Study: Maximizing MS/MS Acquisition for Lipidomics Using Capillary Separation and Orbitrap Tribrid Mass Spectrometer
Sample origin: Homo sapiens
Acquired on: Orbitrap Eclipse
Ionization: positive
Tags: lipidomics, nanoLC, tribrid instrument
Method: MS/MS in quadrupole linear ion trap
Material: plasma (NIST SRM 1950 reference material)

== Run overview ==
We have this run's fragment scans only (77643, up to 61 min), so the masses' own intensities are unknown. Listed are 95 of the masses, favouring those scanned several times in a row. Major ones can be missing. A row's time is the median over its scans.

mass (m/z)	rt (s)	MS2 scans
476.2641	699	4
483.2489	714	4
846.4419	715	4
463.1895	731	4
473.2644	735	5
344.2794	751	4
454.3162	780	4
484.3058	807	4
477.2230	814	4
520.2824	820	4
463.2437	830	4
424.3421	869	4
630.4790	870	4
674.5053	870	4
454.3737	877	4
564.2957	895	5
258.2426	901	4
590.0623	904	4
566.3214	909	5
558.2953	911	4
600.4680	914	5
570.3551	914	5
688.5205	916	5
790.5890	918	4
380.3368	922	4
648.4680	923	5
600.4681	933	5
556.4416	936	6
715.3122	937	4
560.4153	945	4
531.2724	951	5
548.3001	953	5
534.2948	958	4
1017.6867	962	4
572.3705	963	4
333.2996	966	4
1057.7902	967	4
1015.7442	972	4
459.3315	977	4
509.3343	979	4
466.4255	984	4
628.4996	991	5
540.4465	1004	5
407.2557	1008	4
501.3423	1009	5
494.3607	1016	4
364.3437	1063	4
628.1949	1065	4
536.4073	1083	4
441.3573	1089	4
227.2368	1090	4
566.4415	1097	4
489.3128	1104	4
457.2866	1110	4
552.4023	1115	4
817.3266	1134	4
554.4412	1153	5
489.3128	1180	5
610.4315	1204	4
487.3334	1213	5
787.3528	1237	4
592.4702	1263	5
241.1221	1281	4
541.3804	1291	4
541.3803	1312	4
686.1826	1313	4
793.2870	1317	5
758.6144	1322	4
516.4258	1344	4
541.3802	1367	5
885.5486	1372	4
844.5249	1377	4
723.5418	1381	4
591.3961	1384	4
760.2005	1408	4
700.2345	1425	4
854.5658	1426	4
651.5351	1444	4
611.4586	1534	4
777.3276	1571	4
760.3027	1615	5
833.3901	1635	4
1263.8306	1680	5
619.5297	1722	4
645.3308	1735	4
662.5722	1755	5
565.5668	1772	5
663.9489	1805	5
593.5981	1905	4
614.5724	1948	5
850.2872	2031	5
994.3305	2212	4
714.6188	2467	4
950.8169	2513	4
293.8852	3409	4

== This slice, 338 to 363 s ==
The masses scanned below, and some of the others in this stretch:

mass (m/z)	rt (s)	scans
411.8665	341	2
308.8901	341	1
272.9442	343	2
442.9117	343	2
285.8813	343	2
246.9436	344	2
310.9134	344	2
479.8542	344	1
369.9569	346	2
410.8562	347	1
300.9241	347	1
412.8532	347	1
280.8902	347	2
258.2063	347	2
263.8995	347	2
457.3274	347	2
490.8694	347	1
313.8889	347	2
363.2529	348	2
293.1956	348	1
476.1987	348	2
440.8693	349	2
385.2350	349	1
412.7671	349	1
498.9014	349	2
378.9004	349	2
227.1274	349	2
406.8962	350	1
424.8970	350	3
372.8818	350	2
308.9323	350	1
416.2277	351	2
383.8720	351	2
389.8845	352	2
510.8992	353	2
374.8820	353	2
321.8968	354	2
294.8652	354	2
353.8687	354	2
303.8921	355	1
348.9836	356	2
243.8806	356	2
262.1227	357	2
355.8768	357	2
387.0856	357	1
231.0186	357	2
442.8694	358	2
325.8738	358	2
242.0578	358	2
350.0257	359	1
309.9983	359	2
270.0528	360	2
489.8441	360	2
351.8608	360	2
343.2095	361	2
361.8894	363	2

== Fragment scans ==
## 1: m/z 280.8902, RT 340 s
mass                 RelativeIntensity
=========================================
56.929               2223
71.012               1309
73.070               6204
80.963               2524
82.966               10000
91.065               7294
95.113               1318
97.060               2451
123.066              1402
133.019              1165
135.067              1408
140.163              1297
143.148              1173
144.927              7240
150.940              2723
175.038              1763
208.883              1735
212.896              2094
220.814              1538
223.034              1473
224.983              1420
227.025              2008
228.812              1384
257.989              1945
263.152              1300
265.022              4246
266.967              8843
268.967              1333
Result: No annotation.

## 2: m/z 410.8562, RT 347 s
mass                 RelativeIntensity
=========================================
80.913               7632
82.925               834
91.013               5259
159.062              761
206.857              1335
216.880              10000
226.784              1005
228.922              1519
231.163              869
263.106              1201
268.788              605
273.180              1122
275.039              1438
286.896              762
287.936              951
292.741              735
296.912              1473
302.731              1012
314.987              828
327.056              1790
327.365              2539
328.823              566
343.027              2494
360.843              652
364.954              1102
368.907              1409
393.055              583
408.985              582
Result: Likely inorganic or metal-containing ion. This scan alone may not settle the call.

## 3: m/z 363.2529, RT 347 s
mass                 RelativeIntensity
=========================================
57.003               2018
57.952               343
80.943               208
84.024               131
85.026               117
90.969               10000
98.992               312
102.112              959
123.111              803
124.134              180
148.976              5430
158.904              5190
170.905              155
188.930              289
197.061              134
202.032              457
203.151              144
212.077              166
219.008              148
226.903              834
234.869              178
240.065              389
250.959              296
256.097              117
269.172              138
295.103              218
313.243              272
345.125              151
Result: Tentative composition C22H35O4+. This scan alone may not settle the call. Some main peaks are unassigned, so the spectrum may be mixed.

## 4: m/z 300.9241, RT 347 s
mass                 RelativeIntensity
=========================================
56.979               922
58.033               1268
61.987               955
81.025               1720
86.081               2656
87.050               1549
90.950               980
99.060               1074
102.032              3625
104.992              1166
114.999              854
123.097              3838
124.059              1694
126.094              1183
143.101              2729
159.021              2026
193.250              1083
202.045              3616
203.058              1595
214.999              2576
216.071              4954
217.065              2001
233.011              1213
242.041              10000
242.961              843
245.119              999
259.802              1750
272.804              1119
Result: Unassigned.

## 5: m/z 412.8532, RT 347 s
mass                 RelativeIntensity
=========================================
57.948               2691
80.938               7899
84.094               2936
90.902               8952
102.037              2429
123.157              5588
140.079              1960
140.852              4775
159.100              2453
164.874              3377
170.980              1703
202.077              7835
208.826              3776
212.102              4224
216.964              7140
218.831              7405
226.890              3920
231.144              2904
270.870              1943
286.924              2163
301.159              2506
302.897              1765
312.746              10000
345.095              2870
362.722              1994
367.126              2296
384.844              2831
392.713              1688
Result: Likely inorganic or metal-containing ion.

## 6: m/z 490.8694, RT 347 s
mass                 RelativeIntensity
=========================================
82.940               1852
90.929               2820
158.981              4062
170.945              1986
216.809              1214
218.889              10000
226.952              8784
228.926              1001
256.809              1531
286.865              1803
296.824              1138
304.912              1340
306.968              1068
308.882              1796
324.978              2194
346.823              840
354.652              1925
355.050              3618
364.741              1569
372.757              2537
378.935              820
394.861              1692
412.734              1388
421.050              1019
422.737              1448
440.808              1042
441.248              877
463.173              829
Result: Tentative composition C18H7BrCl2NaO6+.

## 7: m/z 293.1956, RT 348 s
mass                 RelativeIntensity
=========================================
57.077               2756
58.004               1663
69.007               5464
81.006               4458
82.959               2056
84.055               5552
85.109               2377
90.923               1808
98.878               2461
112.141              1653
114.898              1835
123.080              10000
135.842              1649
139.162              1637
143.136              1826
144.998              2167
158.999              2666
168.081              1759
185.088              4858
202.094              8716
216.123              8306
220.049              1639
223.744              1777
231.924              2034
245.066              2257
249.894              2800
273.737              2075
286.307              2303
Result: Unassigned.

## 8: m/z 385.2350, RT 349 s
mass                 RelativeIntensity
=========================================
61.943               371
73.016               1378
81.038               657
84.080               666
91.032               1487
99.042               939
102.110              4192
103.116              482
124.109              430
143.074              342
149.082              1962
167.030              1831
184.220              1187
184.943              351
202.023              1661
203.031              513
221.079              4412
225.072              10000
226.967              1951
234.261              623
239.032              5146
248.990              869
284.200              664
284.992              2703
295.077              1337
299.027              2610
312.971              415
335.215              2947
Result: Tentative composition C22H34NaO4+. This ion alone may not settle the call. Some main peaks are unassigned, so the spectrum may be mixed.

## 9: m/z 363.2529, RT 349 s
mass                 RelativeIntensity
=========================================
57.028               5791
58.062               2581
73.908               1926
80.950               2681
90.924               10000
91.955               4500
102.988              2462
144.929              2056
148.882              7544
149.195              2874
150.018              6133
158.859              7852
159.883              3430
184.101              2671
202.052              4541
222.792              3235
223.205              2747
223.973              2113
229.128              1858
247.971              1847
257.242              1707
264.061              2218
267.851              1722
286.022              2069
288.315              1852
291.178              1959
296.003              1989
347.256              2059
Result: Tentative composition C22H35O4+. Some main peaks are unassigned, so the spectrum may be mixed.

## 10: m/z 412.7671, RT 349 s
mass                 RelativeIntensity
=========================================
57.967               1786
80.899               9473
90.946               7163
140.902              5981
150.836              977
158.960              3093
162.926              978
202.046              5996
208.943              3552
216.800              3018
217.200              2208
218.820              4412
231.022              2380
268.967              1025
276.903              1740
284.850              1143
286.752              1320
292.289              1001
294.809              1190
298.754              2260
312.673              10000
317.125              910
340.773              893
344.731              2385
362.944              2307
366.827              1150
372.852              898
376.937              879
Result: Likely inorganic or metal-containing ion.

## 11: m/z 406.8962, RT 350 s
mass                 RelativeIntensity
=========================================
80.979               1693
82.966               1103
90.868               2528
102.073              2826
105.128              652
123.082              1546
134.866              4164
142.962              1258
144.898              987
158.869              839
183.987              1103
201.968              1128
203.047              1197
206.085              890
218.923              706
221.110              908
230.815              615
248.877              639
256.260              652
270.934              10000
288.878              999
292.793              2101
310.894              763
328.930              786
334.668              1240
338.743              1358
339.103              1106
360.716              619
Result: Likely inorganic or metal-containing ion.

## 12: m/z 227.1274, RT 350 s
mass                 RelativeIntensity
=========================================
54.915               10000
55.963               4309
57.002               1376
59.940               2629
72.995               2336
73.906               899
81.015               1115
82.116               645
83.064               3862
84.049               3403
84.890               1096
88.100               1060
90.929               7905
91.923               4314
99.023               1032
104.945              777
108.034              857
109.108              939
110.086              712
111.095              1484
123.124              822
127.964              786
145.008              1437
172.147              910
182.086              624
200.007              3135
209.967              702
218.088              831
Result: Ion formula C12H19O4+; adduct and structure open. This scan alone may not settle the call. Some main peaks are unassigned, so the spectrum may be mixed.

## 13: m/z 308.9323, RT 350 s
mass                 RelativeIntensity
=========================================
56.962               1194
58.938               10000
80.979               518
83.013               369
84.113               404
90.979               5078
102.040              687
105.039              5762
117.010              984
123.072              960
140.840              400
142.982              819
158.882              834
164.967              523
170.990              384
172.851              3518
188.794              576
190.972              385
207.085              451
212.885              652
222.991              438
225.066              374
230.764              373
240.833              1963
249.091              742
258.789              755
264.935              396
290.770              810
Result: Likely inorganic or metal-containing ion.

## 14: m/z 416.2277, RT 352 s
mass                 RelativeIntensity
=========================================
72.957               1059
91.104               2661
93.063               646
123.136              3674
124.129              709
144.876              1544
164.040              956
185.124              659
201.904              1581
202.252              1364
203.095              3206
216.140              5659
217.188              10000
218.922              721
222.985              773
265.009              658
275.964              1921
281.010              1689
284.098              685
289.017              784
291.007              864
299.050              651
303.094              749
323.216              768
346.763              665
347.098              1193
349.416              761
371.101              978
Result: Tentative composition C20H34NO8+. This scan alone may not settle the call. Some main peaks are unassigned, so the spectrum may be mixed.

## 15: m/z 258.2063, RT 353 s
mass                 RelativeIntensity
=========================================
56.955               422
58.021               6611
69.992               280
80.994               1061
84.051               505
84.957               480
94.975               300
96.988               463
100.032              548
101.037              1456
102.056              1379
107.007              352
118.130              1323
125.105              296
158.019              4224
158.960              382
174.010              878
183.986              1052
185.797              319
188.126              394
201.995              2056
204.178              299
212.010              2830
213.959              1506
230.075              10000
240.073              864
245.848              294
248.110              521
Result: Tentative composition C14H28NO3+. Some main peaks are unassigned, so the spectrum may be mixed.

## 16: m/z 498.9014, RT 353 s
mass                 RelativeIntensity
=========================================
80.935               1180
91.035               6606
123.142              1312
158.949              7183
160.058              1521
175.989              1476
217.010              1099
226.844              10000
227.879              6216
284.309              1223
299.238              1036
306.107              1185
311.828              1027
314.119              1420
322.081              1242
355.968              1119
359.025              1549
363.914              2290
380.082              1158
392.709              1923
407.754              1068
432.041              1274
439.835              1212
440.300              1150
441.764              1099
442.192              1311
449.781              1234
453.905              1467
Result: Likely salt cluster ion. This scan alone may not settle the call.

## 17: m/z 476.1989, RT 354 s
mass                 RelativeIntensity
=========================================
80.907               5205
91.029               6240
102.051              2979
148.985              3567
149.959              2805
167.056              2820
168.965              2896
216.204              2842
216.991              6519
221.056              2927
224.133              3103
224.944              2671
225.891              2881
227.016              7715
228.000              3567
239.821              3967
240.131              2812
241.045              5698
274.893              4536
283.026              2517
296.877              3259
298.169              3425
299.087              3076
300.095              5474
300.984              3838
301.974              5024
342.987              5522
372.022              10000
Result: No annotation.

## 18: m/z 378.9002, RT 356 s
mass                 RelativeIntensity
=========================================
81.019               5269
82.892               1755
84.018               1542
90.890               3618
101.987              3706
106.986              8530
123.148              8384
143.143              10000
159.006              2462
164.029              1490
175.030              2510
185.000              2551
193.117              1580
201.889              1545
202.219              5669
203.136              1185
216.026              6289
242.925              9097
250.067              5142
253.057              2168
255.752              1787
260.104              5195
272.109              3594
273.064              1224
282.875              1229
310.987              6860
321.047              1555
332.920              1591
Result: Not annotated.

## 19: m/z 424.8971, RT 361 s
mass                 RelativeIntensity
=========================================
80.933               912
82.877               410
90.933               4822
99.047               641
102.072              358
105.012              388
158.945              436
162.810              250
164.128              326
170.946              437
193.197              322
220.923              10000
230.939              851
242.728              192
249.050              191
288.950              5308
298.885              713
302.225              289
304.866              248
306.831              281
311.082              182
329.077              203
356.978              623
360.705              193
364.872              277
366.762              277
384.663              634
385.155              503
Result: Likely inorganic or metal-containing ion.

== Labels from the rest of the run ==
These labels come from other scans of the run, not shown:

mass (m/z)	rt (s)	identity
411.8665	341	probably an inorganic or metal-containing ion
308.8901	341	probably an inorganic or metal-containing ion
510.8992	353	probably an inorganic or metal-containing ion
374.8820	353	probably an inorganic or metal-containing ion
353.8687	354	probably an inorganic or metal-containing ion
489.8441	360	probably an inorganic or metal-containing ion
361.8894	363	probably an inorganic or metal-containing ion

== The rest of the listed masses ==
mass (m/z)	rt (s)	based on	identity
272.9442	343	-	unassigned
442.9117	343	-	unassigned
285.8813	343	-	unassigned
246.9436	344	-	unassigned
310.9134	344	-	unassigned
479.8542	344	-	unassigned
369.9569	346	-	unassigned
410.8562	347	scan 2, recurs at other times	probably an inorganic or metal-containing ion (perhaps background, or a peak's tail)
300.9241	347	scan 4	unassigned
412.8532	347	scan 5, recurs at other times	probably an inorganic or metal-containing ion (perhaps background, or a peak's tail)
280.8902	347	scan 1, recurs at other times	unassigned (perhaps background, or a peak's tail)
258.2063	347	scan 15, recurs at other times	tentatively C14H28NO3+ (the spectrum may be mixed) (perhaps background, or a peak's tail)
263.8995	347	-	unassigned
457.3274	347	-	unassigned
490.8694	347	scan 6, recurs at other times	tentatively C18H7BrCl2NaO6+ (perhaps background, or a peak's tail)
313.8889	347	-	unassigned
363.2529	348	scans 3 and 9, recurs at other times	tentatively C22H35O4+ (the spectrum may be mixed) (perhaps background, or a peak's tail)
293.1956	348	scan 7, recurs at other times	unassigned (perhaps background, or a peak's tail)
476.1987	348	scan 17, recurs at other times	unassigned (perhaps background, or a peak's tail)
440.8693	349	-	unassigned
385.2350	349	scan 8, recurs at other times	tentatively C22H34NaO4+ (the spectrum may be mixed) (perhaps background, or a peak's tail)
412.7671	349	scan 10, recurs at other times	probably an inorganic or metal-containing ion (perhaps background, or a peak's tail)
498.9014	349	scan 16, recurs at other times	probably a salt cluster ion (perhaps background, or a peak's tail)
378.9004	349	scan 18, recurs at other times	unassigned (perhaps background, or a peak's tail)
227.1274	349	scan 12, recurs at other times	probably C12H19O4+ (the spectrum may be mixed) (perhaps background, or a peak's tail)
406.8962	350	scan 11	probably an inorganic or metal-containing ion
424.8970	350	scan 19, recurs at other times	probably an inorganic or metal-containing ion (perhaps background, or a peak's tail)
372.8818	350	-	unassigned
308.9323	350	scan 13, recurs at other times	probably an inorganic or metal-containing ion (perhaps background, or a peak's tail)
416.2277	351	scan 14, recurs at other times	tentatively C20H34NO8+ (the spectrum may be mixed) (perhaps background, or a peak's tail)
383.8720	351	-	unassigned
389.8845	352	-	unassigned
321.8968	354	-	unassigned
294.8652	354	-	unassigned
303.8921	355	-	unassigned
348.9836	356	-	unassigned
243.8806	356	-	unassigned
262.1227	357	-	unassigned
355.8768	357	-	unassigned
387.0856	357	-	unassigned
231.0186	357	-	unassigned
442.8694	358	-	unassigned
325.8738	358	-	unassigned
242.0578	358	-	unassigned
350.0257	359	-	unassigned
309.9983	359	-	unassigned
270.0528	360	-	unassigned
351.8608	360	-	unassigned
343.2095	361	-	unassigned